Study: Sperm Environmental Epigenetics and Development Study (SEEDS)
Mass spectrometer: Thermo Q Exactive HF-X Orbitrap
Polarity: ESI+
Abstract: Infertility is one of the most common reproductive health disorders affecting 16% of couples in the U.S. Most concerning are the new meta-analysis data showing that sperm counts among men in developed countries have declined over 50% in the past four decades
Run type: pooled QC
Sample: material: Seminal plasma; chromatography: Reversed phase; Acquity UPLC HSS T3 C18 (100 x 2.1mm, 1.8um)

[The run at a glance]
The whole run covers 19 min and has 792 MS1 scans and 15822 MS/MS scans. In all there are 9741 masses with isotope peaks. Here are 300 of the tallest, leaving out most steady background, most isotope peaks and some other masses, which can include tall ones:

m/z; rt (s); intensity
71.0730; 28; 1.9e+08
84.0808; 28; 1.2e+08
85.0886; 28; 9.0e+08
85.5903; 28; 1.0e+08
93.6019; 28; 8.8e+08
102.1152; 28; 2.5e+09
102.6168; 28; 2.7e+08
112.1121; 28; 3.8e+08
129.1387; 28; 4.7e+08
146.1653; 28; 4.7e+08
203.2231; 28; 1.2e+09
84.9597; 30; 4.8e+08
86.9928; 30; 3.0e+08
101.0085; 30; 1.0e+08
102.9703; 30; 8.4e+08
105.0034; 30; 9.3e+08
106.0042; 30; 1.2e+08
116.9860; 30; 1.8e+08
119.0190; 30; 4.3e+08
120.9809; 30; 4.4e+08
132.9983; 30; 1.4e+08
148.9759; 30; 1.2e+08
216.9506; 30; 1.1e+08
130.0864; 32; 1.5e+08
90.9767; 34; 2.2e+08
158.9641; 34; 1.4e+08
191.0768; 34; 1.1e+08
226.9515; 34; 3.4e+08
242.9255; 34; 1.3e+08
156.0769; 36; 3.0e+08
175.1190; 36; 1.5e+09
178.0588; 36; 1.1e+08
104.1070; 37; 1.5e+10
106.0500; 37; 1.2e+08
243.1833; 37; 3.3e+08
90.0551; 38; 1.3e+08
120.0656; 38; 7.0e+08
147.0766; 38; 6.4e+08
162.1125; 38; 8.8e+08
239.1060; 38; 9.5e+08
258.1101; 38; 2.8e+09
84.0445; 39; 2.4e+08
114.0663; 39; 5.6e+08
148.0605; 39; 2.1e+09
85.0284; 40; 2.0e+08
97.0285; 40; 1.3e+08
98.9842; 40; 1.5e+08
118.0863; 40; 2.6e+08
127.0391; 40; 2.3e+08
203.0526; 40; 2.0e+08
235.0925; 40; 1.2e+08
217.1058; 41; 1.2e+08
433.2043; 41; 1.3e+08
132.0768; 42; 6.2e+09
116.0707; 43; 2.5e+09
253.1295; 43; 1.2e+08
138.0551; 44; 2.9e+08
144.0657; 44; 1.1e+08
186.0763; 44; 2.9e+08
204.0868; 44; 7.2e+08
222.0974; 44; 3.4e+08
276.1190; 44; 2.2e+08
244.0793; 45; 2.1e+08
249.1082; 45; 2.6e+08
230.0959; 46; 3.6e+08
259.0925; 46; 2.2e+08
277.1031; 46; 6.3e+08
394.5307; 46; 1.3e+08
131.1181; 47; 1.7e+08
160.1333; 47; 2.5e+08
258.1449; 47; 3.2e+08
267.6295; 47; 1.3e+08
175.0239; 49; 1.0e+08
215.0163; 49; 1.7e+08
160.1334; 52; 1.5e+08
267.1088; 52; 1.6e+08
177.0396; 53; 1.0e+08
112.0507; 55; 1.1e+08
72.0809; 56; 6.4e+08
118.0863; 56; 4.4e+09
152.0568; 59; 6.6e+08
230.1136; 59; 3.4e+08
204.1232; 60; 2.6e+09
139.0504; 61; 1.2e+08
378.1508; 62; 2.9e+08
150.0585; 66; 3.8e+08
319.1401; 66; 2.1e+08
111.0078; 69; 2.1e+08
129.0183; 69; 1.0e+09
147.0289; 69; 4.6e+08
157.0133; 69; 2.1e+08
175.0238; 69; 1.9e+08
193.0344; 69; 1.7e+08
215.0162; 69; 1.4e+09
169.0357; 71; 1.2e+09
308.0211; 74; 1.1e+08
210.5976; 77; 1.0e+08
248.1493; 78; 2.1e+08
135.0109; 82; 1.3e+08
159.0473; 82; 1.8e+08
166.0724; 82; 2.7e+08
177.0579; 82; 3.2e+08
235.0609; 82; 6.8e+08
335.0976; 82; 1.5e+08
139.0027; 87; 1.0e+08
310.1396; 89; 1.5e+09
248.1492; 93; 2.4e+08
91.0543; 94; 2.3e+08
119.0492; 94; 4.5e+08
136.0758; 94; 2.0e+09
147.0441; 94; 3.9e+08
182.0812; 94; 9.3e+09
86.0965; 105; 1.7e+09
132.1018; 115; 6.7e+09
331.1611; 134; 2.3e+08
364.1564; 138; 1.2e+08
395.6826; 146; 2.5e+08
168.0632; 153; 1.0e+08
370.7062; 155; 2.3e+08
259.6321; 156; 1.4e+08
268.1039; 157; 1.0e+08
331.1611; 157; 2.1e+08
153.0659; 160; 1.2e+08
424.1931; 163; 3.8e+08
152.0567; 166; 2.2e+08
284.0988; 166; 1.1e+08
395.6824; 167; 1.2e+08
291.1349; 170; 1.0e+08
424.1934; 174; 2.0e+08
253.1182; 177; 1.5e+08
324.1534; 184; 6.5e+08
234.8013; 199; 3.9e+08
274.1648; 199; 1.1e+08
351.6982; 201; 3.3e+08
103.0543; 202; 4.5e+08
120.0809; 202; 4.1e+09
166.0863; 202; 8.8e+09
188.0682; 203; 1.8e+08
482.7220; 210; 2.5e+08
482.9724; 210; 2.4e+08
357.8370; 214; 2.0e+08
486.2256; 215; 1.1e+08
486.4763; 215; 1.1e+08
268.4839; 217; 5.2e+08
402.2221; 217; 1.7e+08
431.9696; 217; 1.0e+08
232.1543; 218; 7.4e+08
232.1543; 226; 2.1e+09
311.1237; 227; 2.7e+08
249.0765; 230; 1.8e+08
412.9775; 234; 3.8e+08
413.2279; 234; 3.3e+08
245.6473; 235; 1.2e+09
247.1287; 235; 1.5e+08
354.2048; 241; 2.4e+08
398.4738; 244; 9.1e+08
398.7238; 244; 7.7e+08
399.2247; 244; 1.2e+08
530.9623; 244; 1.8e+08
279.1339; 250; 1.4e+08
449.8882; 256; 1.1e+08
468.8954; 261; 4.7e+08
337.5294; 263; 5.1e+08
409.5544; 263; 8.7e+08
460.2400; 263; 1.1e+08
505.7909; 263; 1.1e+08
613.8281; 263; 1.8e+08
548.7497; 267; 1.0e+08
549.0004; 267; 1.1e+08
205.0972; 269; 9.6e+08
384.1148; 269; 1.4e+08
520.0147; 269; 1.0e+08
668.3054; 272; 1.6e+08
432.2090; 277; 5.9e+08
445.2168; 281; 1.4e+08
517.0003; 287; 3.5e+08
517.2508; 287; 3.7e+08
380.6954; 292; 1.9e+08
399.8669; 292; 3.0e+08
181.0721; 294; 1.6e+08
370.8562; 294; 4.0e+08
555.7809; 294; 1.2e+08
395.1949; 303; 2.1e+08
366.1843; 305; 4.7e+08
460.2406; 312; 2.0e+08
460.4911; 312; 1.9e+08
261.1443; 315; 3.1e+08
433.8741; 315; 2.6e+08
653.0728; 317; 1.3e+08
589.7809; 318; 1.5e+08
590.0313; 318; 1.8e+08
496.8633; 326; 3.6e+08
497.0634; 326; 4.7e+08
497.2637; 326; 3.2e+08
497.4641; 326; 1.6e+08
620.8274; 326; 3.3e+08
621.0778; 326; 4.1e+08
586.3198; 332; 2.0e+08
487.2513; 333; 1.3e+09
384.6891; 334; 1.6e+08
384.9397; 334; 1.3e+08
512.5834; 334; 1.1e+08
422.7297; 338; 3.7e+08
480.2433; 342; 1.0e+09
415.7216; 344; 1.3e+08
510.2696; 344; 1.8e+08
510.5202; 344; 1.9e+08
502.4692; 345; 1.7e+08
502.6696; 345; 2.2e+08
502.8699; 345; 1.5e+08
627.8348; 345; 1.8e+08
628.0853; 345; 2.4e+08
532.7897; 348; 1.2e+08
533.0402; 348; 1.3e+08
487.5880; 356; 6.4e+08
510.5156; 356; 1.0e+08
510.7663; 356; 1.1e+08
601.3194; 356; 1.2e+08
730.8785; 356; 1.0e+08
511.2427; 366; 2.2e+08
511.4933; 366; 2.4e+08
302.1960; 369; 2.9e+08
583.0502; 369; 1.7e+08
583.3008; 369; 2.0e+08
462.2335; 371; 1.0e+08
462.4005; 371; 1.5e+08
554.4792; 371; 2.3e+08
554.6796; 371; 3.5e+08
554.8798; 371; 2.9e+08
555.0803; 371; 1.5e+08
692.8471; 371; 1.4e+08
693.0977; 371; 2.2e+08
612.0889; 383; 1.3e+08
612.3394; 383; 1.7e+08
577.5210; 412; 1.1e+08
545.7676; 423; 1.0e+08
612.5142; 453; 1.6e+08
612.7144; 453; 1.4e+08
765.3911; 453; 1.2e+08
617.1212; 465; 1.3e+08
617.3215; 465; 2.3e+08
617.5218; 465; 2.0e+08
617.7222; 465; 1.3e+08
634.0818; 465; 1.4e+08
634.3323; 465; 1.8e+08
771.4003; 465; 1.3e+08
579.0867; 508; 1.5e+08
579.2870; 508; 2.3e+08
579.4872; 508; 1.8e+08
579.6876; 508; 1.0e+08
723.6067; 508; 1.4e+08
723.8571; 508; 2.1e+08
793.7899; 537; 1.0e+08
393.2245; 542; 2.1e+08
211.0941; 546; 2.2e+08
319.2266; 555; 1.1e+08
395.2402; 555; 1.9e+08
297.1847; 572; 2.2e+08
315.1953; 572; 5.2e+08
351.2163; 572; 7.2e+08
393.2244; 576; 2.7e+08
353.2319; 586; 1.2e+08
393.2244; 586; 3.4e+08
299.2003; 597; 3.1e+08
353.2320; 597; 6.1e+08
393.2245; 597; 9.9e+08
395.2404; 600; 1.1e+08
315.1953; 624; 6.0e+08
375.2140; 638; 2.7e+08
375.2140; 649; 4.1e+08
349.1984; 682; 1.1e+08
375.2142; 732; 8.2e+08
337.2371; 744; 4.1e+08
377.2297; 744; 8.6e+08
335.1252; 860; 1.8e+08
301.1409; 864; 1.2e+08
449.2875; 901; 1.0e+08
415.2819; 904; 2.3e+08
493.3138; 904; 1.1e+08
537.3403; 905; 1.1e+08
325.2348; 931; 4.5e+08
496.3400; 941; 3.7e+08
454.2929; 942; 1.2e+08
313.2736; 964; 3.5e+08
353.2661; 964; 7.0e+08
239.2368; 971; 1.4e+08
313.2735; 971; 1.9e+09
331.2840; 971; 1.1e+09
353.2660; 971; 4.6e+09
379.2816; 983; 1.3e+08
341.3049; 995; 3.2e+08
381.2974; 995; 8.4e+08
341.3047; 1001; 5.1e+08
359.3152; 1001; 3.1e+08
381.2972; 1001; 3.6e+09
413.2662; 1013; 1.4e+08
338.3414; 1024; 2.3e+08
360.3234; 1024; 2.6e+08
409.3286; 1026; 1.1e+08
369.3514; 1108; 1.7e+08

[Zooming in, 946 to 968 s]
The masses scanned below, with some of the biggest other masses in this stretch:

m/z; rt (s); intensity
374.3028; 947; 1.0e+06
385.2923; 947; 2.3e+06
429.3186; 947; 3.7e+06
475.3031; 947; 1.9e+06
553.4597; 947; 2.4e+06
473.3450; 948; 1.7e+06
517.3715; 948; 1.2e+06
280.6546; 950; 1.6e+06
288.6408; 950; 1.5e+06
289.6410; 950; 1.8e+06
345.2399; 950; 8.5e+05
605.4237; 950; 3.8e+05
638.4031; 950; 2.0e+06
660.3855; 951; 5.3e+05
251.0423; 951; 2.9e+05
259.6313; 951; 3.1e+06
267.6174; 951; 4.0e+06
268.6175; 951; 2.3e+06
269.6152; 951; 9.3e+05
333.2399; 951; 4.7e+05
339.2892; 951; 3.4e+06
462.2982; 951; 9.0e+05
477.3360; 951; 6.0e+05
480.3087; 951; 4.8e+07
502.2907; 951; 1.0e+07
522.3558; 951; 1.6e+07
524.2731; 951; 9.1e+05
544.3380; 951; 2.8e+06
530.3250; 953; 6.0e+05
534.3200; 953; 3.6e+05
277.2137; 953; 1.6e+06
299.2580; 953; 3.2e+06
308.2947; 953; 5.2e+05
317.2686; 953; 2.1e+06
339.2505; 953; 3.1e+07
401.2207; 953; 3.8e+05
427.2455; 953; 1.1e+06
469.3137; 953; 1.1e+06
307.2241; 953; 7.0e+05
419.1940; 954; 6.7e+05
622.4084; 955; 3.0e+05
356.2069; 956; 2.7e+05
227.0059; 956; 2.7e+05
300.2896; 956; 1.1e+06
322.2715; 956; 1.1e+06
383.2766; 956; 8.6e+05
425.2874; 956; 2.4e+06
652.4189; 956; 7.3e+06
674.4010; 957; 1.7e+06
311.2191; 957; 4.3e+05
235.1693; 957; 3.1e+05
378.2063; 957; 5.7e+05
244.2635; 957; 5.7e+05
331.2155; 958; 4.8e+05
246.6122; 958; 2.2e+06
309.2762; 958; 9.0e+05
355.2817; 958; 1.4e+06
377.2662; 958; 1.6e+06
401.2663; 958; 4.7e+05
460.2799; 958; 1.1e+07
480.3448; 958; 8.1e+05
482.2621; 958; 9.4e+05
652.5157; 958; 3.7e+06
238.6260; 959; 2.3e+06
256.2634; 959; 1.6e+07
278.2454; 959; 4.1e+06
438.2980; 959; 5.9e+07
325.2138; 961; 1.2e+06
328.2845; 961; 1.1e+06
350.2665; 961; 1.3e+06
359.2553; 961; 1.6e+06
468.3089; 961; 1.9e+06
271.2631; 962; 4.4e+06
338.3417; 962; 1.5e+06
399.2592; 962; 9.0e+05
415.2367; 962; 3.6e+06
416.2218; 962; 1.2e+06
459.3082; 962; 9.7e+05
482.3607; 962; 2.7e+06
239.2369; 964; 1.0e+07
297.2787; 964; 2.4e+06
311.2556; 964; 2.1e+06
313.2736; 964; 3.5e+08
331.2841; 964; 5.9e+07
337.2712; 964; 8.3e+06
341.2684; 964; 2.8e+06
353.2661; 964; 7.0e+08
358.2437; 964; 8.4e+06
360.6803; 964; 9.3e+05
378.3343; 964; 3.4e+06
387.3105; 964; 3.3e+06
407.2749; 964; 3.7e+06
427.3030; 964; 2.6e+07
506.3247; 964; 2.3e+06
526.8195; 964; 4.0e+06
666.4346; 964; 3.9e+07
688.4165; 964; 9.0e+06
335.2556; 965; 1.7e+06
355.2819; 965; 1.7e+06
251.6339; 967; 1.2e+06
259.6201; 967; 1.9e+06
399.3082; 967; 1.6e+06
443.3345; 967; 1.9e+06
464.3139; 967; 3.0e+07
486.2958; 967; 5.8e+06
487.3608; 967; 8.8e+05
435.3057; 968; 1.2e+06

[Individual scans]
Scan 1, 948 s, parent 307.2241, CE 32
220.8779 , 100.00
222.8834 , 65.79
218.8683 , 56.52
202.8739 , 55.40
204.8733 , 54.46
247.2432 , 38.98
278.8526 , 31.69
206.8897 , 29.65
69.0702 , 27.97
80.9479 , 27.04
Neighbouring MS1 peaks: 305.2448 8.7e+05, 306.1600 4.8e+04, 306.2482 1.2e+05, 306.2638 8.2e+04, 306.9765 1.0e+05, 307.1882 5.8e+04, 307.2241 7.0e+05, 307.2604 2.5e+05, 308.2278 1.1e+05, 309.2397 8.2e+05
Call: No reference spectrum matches. Formula: undetermined. Low-mass fragments fit 69.0702 C5H9+.

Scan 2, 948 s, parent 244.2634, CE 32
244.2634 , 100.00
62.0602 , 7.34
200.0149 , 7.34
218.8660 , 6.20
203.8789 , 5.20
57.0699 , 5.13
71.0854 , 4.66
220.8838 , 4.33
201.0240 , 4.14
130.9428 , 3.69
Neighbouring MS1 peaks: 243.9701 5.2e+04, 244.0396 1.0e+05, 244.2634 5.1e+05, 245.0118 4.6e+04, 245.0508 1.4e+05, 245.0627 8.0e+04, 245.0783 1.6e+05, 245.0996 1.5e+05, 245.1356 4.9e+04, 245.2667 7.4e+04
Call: Likely formula C15H33NO ([M+H]+, ion C15H34NO+).

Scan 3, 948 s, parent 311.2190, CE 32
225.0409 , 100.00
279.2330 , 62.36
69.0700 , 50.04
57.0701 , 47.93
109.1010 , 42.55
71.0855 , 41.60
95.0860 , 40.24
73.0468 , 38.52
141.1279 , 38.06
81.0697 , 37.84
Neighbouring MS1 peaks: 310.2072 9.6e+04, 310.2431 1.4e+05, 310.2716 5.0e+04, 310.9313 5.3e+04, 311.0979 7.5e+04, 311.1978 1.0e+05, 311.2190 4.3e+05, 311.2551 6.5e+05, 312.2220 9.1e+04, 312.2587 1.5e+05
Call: Best ion formula, uncertain: C16H32NaO4+. A better scan would help confirm this. The spectrum may be mixed.

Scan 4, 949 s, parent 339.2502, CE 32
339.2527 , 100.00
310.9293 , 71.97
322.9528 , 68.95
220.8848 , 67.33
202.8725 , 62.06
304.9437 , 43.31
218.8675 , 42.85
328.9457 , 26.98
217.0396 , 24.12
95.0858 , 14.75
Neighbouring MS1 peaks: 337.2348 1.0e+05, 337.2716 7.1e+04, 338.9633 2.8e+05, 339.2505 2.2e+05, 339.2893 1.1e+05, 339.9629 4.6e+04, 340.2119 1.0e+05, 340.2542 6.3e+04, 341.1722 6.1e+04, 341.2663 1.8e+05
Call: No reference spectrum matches. Formula: undetermined. Low-mass fragments fit 95.0858 C7H11+. The spectrum may be mixed.

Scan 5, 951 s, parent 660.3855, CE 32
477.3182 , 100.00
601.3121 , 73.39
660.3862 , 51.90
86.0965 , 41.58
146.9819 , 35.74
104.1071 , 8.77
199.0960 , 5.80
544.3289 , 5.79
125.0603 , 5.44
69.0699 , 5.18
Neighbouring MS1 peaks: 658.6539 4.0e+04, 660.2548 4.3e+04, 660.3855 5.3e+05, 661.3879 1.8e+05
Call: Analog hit: PC 21:1;O2 | [M+Na]+ | delta +28.0313 | +C2H4. So [M+Na]+ of C31H60NO10P. The formula is firmer than the structure.

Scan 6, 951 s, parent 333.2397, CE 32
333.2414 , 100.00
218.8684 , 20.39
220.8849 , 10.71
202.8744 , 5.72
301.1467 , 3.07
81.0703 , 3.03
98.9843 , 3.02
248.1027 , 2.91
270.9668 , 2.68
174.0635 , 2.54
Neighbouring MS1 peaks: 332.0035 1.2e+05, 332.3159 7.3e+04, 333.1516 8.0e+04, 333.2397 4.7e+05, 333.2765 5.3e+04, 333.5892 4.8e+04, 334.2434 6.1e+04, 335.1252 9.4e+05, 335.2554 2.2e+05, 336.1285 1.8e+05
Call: Best ion formula, uncertain: C19H34NaO3+. Another ion of the same compound would help confirm this.

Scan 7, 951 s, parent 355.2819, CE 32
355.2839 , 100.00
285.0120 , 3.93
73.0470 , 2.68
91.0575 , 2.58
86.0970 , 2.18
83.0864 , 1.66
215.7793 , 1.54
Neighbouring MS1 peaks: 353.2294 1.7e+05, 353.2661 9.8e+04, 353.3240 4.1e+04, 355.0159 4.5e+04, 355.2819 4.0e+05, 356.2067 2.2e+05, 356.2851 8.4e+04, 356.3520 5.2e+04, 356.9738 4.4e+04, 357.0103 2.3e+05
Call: Likely siloxane background ion.

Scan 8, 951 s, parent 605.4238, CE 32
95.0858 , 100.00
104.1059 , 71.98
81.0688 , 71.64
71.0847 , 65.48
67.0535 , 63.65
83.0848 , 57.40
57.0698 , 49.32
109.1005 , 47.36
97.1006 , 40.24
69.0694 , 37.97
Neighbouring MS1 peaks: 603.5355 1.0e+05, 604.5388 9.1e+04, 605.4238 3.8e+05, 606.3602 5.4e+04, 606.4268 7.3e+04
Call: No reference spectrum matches. Formula: undetermined. Low-mass fragments fit 95.0858 C7H11+, 69.0694 C5H9+, 57.0698 C4H9+.

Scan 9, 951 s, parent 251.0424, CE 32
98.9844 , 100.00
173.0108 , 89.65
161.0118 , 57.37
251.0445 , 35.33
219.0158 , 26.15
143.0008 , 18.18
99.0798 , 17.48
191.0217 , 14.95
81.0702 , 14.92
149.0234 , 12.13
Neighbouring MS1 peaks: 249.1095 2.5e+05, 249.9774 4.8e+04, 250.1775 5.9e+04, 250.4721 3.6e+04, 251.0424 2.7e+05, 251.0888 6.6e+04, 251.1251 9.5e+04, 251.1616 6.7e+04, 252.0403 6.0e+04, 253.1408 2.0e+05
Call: Likely metal adduct ion.

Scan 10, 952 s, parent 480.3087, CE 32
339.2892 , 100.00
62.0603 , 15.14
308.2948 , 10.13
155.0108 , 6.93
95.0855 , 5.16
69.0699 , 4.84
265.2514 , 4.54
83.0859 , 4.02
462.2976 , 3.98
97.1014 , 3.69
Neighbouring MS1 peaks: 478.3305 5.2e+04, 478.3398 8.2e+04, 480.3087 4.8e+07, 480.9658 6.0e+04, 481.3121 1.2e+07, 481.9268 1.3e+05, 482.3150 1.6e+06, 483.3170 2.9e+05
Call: Lipid: LPE 18:1 (C23H46NO7P, [M+H]+).

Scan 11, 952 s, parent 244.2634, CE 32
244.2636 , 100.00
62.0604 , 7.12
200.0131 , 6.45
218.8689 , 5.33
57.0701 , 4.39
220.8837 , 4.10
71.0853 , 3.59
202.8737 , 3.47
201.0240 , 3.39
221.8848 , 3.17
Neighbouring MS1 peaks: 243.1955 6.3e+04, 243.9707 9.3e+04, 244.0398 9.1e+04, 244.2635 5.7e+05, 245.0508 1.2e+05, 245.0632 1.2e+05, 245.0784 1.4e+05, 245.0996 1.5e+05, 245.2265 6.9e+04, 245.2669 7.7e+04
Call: Likely formula C15H33NO ([M+H]+, ion C15H34NO+).

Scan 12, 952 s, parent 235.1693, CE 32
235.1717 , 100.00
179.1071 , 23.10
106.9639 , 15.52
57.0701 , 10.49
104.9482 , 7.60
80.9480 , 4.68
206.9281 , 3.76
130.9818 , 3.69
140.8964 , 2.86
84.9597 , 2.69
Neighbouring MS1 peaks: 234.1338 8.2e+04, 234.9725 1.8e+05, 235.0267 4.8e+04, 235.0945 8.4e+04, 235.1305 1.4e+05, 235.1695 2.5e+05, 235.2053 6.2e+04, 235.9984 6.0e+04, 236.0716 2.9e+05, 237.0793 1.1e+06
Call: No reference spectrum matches. Formula: undetermined. Mass differences fit C4H8 to 179.1071. Low-mass fragments fit 57.0701 C4H9+. The spectrum may be mixed.

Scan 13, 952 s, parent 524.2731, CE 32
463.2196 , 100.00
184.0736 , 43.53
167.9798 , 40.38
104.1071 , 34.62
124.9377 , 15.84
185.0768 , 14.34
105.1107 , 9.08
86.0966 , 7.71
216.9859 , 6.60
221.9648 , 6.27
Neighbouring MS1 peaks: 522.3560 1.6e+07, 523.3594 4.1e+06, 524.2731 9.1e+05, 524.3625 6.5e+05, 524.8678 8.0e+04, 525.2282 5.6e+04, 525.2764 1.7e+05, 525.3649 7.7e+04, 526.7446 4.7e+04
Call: Appears at about the same time as scan 10, and the two masses fit one molecule, C23H46NO7P, as [M+H]+ there and [M+2Na-H]+ here. Without that clue: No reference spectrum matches. Formula: undetermined. Low-mass fragments fit 104.1071 C5H14NO+, 86.0966 C5H12N+.

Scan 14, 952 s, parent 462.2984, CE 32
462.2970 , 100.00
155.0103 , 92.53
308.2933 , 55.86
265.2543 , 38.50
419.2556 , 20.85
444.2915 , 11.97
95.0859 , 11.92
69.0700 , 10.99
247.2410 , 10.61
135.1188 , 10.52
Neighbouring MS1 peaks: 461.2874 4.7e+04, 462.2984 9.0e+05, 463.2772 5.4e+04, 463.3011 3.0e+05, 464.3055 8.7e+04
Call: Elutes with scan 10, and the two masses fit one molecule, C23H46NO7P, as [M+H]+ there and [M+H-H2O]+ here. That would make the ion C23H45NO6P+.

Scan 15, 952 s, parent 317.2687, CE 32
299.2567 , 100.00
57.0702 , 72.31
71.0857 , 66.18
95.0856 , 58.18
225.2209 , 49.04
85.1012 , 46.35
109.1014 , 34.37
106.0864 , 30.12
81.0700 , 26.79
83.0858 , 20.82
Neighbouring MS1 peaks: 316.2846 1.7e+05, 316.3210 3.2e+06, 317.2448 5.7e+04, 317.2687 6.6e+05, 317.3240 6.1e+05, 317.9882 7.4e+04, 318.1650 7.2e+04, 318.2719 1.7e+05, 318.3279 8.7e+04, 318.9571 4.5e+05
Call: Ion formula C18H37O4+; adduct and structure open. The spectrum may be mixed.

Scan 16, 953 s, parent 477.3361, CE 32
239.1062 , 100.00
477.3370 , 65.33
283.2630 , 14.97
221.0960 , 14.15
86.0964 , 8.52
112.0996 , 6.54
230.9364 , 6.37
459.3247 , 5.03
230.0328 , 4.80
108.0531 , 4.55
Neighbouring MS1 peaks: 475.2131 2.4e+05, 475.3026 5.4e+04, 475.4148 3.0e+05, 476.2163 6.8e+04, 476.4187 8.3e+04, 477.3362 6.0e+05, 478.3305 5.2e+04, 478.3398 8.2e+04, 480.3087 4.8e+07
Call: Likely formula C24H48N2O5S ([M+H]+, ion C24H49N2O5S+).
Ranked candidates for C24H48N2O5S [M+H]+:
  CCCCCCCCCCCCCCCC(=O)OCCN1CCN(CCS(=O)(=O)O)CC1 (in silico), p=0.23
  something else, p=0.77

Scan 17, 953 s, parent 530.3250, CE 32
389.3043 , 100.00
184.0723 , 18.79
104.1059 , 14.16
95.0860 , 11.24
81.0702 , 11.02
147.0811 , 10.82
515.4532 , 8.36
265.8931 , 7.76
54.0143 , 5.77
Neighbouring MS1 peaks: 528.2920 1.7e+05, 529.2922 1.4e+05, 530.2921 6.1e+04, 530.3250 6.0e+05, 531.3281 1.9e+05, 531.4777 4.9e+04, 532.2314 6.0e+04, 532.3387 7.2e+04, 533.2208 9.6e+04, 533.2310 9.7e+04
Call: Ion formula C27H49NO7P+; adduct and structure open. Likely class: Glycerophospholipids.

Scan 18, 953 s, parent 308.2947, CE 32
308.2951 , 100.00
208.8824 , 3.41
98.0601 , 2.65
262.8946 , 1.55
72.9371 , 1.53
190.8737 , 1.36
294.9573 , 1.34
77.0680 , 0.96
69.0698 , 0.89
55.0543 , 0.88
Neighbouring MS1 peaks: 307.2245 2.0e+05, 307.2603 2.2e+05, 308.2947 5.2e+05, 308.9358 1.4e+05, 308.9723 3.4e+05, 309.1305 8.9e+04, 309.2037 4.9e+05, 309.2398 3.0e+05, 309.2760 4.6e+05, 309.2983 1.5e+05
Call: Best ion formula, uncertain: C20H38NO+. The spectrum may be mixed.

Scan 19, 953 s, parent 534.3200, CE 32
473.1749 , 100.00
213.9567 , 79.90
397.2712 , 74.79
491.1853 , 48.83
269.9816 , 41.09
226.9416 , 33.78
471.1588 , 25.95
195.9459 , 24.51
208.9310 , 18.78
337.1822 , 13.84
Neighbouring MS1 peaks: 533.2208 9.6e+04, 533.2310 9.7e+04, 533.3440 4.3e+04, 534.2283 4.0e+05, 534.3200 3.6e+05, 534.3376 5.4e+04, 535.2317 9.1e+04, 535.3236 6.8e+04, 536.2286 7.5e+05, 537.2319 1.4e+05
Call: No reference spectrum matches. Formula: undetermined. The spectrum may be mixed.

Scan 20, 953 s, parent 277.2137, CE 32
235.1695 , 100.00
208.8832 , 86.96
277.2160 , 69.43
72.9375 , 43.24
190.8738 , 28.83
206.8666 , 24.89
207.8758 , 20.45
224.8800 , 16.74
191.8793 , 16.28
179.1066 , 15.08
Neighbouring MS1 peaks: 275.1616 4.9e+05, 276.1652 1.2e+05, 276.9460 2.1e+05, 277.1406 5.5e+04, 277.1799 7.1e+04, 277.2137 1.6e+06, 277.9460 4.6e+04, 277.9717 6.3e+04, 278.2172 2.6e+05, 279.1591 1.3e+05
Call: Best ion formula, uncertain: C18H29O2+. Some main peaks are unassigned, so the spectrum may be mixed.

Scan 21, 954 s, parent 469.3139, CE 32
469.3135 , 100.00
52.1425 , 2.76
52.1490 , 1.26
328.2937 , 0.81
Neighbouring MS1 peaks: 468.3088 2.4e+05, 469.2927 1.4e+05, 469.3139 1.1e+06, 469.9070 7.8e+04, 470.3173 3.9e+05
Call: Best ion formula, uncertain: C22H47NO7P+. The selected precursor is its M+1 isotope peak.

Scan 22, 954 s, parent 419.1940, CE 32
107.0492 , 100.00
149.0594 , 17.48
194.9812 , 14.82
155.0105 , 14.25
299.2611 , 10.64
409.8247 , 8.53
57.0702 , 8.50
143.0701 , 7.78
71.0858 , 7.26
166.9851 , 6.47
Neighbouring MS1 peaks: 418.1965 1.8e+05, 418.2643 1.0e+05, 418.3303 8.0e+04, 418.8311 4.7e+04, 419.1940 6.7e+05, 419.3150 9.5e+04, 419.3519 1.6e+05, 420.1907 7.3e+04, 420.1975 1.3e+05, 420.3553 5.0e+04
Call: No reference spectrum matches. Candidate ion formulas, none certain: C19H32ClN2O6+, score 0.35. Low-mass fragments fit 143.0701 C7H11O3+, 107.0492 C7H7O+, 71.0858 C5H11+, 57.0702 C4H9+.

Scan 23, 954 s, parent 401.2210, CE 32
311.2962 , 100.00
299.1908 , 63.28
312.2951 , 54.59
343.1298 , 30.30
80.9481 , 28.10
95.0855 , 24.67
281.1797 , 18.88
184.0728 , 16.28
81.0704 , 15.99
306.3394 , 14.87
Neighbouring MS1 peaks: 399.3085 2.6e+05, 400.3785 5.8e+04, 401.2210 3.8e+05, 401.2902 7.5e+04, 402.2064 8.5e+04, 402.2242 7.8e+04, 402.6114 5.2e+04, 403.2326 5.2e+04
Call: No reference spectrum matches. Formula: undetermined. Low-mass fragments fit 95.0855 C7H11+, 81.0704 C6H9+.

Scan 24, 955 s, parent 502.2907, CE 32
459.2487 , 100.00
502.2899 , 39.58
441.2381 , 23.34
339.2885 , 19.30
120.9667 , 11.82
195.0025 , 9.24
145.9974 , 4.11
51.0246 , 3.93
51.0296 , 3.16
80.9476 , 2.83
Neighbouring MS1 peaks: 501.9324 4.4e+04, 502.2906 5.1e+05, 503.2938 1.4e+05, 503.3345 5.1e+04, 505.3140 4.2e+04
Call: Elutes with scan 10, and together they fit one molecule, C23H46NO7P, as [M+H]+ there and [M+Na]+ here. C23H46NO7P, seen as [M+Na]+: LPE 18:1. Double-bond position and branching are not determined.

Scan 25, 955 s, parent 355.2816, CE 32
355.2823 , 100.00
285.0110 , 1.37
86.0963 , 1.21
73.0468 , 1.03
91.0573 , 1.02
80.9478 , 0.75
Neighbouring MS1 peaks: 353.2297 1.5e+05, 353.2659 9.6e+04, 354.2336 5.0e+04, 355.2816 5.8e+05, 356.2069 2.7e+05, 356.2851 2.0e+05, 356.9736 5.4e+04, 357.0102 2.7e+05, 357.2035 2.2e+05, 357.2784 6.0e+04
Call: Likely siloxane background ion.

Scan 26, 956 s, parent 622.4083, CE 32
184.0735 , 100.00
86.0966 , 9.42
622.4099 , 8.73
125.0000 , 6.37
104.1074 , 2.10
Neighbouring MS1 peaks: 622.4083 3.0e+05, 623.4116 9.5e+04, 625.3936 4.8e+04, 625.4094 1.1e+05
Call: Likely formula C31H61NO9P ([M]+, ion C31H61NO9P+).

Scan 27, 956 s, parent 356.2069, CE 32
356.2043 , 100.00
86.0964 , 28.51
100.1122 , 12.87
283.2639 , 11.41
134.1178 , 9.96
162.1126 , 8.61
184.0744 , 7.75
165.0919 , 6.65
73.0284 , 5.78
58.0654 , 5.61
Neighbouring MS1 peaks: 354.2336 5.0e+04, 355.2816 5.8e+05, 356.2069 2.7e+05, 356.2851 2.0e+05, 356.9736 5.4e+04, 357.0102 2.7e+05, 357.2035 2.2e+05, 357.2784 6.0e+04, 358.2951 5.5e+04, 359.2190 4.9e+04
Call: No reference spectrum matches. Formula: undetermined. Low-mass fragments fit 162.1126 C7H16NO3+, 134.1178 C6H16NO2+, 100.1122 C6H14N+, 86.0964 C5H12N+, 73.0284 C3H5O2+.

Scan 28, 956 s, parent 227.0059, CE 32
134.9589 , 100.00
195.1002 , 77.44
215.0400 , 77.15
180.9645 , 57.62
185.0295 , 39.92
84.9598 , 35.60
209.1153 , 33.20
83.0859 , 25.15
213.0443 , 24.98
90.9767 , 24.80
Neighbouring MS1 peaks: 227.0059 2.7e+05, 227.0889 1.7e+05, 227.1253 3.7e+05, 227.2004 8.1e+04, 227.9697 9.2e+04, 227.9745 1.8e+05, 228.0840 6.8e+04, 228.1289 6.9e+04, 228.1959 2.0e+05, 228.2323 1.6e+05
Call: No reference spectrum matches. Formula: undetermined. Mass differences fit C2H6O to 180.9645. The spectrum may be mixed.

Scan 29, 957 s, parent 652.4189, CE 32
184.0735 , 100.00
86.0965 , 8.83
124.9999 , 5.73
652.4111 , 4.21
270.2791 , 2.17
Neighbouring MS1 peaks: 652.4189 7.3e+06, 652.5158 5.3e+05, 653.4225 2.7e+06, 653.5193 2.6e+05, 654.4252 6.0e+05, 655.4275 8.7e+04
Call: Ion formula C32H63NO10P+; adduct and structure open.

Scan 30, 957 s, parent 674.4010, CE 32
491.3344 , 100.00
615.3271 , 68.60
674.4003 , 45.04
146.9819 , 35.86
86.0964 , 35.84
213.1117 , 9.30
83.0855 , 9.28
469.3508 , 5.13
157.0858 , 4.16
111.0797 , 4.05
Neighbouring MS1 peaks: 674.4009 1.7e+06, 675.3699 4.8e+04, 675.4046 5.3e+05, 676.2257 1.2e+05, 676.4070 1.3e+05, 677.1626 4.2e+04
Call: Ion formula C32H62NNaO10P+; adduct and structure open.

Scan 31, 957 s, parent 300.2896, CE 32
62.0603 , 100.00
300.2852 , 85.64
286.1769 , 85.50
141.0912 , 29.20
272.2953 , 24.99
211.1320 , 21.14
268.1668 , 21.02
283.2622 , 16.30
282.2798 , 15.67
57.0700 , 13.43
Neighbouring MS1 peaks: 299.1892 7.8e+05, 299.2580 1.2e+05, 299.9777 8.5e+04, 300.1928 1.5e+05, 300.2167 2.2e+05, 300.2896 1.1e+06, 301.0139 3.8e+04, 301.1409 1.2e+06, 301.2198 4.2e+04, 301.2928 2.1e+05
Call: Lipid: NAE 16:0 (C18H37NO2, [M+H]+). The spectrum gives chain length, not branching or attachment site.

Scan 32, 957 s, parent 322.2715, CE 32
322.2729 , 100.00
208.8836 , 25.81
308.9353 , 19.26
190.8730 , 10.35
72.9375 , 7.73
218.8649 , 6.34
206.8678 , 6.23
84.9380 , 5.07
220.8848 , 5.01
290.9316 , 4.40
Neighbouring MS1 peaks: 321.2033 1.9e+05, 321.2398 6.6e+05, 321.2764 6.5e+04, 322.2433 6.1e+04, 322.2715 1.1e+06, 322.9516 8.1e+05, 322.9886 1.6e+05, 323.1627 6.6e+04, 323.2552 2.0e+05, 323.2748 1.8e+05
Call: Elutes with scan 31, and together they fit one molecule, C18H37NO2, as [M+H]+ there and [M+Na]+ here. The ion is then C18H37NNaO2+.

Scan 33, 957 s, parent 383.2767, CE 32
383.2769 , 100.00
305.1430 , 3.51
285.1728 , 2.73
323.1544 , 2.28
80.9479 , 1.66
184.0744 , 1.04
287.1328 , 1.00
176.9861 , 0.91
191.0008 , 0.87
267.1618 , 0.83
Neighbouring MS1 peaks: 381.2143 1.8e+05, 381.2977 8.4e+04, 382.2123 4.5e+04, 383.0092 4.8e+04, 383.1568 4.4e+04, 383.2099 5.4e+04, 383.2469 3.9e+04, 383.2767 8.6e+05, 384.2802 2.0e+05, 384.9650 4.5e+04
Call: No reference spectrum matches. Formula: undetermined.

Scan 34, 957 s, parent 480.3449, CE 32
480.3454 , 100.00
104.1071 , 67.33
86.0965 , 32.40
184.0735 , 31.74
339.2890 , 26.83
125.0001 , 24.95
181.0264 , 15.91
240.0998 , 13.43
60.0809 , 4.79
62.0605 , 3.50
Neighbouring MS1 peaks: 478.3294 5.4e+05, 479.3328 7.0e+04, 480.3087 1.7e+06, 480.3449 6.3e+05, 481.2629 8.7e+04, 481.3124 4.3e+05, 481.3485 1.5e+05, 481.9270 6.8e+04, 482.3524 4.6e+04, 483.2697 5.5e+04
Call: Likely formula C24H50NO6P ([M+H]+, ion C24H51NO6P+).

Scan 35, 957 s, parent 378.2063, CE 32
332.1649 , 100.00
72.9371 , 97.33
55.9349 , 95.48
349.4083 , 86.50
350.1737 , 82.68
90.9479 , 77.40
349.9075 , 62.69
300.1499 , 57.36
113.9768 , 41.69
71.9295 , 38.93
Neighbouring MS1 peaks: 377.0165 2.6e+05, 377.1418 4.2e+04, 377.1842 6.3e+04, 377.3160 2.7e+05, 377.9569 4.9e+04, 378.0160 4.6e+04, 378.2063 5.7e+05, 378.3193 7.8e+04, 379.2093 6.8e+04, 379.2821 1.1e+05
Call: Reads as iron adduct ion (FeC17H38O5+).

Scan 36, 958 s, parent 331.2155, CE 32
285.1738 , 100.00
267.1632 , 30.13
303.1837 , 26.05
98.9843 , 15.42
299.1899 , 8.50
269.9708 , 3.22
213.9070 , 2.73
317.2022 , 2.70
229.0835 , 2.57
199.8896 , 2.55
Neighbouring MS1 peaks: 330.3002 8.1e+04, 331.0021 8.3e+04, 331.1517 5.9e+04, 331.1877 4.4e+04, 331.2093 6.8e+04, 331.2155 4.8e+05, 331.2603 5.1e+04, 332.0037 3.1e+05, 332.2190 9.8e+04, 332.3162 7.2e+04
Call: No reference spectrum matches. Formula: undetermined. Mass differences fit C2H4 to 303.1837, C2H6O to 285.1738.

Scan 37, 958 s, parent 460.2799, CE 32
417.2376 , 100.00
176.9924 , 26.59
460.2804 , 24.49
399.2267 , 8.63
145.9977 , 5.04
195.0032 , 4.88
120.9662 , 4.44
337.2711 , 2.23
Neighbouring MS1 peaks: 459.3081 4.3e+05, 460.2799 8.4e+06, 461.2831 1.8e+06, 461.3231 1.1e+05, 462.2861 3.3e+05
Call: Tentatively the lipid LPE O-16:1 (C21H44NO6P, [M+Na]+).

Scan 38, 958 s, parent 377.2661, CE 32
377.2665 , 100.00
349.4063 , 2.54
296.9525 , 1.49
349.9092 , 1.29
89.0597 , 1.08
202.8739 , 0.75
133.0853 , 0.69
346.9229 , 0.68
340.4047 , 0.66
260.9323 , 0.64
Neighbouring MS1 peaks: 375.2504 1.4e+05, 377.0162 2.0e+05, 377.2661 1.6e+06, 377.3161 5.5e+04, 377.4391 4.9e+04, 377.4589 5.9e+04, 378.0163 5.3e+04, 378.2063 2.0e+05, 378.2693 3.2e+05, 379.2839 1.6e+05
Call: Ion formula C21H38NaO4+; adduct and structure open. Another ion of the same compound would help confirm this.

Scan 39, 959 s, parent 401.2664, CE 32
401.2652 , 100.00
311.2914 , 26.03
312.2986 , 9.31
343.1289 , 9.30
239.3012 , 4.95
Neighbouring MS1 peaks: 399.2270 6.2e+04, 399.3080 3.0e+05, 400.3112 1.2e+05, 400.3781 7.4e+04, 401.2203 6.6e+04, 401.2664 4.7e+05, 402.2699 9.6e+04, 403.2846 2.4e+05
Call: Ion formula C23H38NaO4+; adduct and structure open. Another ion of the same compound would help confirm this.

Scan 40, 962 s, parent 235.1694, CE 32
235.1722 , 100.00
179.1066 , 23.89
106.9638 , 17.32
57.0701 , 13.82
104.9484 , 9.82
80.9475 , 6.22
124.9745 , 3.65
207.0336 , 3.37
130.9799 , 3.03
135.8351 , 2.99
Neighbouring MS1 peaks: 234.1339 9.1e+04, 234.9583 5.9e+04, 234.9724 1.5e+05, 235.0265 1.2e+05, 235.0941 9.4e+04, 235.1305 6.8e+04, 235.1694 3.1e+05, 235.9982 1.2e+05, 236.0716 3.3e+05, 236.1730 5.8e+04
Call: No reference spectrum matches. Formula: undetermined. Mass differences fit C4H8 to 179.1066. Low-mass fragments fit 57.0701 C4H9+. The spectrum may be mixed.

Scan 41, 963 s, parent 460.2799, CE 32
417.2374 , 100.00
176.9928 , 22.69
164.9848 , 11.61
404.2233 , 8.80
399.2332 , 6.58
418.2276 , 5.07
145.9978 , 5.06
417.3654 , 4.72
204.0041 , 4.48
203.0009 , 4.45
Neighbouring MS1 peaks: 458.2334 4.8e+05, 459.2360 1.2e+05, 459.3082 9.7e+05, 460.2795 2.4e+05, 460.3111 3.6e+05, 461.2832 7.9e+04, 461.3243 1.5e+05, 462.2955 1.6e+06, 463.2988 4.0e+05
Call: Probably LPE O-16:1, C21H44NO6P, as [M+Na]+. Another ion of the same compound would help confirm this. The spectrum may be mixed.

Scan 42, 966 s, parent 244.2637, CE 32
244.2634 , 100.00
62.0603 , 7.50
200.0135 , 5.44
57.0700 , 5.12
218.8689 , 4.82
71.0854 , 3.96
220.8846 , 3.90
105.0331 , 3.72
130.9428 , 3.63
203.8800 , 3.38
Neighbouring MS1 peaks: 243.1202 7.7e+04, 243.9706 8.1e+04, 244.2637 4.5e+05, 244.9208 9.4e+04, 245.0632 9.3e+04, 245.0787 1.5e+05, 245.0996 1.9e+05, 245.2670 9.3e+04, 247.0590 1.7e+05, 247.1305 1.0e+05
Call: Likely formula C15H33NO ([M+H]+, ion C15H34NO+).

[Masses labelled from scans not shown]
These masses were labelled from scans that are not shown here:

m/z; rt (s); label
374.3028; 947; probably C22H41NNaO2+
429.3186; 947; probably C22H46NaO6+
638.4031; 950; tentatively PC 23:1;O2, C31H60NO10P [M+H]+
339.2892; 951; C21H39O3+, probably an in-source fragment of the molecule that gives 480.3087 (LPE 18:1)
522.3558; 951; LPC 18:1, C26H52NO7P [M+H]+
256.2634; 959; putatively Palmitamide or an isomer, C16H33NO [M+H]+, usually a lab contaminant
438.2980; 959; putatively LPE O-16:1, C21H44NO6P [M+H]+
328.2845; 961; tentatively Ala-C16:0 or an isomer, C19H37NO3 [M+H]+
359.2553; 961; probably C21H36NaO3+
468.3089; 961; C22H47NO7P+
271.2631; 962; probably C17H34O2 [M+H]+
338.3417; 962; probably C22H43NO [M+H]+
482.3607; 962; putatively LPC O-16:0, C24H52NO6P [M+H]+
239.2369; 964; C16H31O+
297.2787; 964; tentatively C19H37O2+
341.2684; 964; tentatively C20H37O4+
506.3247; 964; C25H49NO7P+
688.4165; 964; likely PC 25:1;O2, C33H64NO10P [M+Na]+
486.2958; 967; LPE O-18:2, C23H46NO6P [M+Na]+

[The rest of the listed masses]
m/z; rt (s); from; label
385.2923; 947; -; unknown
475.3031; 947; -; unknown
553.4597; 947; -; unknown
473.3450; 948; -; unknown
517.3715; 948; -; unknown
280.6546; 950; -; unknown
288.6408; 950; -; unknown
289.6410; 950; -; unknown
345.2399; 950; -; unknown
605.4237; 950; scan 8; unknown
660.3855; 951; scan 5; probably C31H60NO10P [M+Na]+
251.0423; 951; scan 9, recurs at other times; probably a metal adduct ion (perhaps background, or a peak's tail)
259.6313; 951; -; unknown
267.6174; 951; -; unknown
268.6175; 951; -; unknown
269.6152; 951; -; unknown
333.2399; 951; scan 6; tentatively C19H34NaO3+
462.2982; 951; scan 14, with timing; probably [M+H-H2O]+ of the molecule that gives 480.3087 (LPE 18:1)
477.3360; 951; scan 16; probably C24H48N2O5S [M+H]+
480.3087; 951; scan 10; LPE 18:1, C23H46NO7P [M+H]+
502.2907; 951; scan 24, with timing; probably [M+Na]+ of the molecule that gives 480.3087 (LPE 18:1)
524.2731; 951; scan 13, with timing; probably [M+2Na-H]+ of the molecule that gives 480.3087 (LPE 18:1)
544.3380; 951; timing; probably [M+Na]+ of the molecule that gives 522.3558 (LPC 18:1)
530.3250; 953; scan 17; C27H49NO7P+
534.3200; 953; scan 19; unknown
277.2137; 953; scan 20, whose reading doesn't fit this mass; unknown
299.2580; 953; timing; probably [M+H-H2O]+ of the molecule that gives 317.2686 (C18H36O4)
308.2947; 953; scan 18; tentatively C20H38NO+ (the spectrum may be mixed)
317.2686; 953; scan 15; C18H37O4+ (the spectrum may be mixed), which with 339.2505 and 299.2580 fits [M+H]+ of C18H36O4
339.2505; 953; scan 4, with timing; probably [M+Na]+ of the molecule that gives 317.2686 (C18H36O4)
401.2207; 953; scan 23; unknown
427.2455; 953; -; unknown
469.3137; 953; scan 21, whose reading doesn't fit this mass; unknown
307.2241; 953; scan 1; unknown
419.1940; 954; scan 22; unknown
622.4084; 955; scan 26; probably C31H61NO9P [M]+
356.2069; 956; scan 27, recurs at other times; unknown (perhaps background, or a peak's tail)
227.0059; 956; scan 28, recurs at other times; unknown (perhaps background, or a peak's tail)
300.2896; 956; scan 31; NAE 16:0, C18H37NO2 [M+H]+
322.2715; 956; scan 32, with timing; probably [M+Na]+ of the molecule that gives 300.2896 (NAE 16:0)
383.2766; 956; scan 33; unknown
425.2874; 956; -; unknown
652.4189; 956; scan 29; C32H63NO10P+
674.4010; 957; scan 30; C32H62NNaO10P+
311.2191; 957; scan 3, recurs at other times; tentatively C16H32NaO4+ (the spectrum may be mixed) (perhaps background, or a peak's tail)
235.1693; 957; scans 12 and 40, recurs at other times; unknown (perhaps background, or a peak's tail)
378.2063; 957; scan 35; probably an iron adduct ion
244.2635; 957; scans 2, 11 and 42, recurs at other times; probably C15H33NO [M+H]+ (perhaps background, or a peak's tail)
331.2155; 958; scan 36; unknown
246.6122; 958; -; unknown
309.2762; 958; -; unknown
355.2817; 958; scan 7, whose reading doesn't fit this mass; unknown
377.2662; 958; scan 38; probably C21H38NaO4+
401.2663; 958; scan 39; probably C23H38NaO4+
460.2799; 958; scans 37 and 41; likely LPE O-16:1, C21H44NO6P [M+Na]+ (the spectrum may be mixed)
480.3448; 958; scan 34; probably C24H50NO6P [M+H]+
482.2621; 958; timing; probably [M+2Na-H]+ of the molecule that gives 460.2799 (likely LPE O-16:1)
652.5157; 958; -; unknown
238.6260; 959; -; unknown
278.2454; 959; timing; probably [M+Na]+ of the molecule that gives 256.2634 (putatively Palmitamide or an isomer), usually a lab contaminant
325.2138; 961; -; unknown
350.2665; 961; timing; probably [M+Na]+ of the molecule that gives 328.2845 (tentatively Ala-C16:0 or an isomer)
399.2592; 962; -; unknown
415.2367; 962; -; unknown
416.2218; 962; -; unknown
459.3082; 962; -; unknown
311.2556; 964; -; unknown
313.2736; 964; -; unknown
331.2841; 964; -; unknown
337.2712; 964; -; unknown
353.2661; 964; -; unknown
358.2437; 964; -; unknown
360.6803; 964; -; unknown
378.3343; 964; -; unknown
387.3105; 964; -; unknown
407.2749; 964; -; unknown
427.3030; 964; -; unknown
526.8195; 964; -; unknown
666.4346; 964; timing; probably [M+H]+ of the molecule that gives 688.4165 (likely PC 25:1;O2)
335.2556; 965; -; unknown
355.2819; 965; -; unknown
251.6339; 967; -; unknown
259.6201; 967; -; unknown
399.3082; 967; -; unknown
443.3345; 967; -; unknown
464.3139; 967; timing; probably [M+H]+ of the molecule that gives 486.2958 (LPE O-18:2)
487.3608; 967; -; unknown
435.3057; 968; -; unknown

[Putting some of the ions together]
- At 951 s, 5 masses probably come from one molecule, LPE 18:1 (C23H46NO7P): 480.3087 [M+H]+, 502.2907 [M+Na]+, 462.2982 [M+H-H2O]+, 524.2731 [M+2Na-H]+ and 339.2892 fragment.
- At 951 s, 2 masses probably come from one molecule, LPC 18:1 (C26H52NO7P): 522.3558 [M+H]+ and 544.3380 [M+Na]+.
- At 953 s, 3 masses probably come from one molecule, C18H36O4: 317.2686 [M+H]+, 339.2505 [M+Na]+ and 299.2580 [M+H-H2O]+.
- At 956 s, 2 masses probably come from one molecule, NAE 16:0 (C18H37NO2): 300.2896 [M+H]+ and 322.2715 [M+Na]+.
- At 958 s, 2 masses probably come from one molecule, likely LPE O-16:1 (C21H44NO6P): 460.2799 [M+Na]+ and 482.2621 [M+2Na-H]+.
- At 959 s, 2 masses probably come from one molecule, putatively Palmitamide or an isomer (C16H33NO), usually a lab contaminant: 256.2634 [M+H]+ and 278.2454 [M+Na]+.
- At 961 s, 2 masses probably come from one molecule, tentatively Ala-C16:0 or an isomer (C19H37NO3): 328.2845 [M+H]+ and 350.2665 [M+Na]+.
- At 964 s, 2 masses probably come from one molecule, likely PC 25:1;O2 (C33H64NO10P): 688.4165 [M+Na]+ and 666.4346 [M+H]+.
- At 967 s, 2 masses probably come from one molecule, LPE O-18:2 (C23H46NO6P): 486.2958 [M+Na]+ and 464.3139 [M+H]+.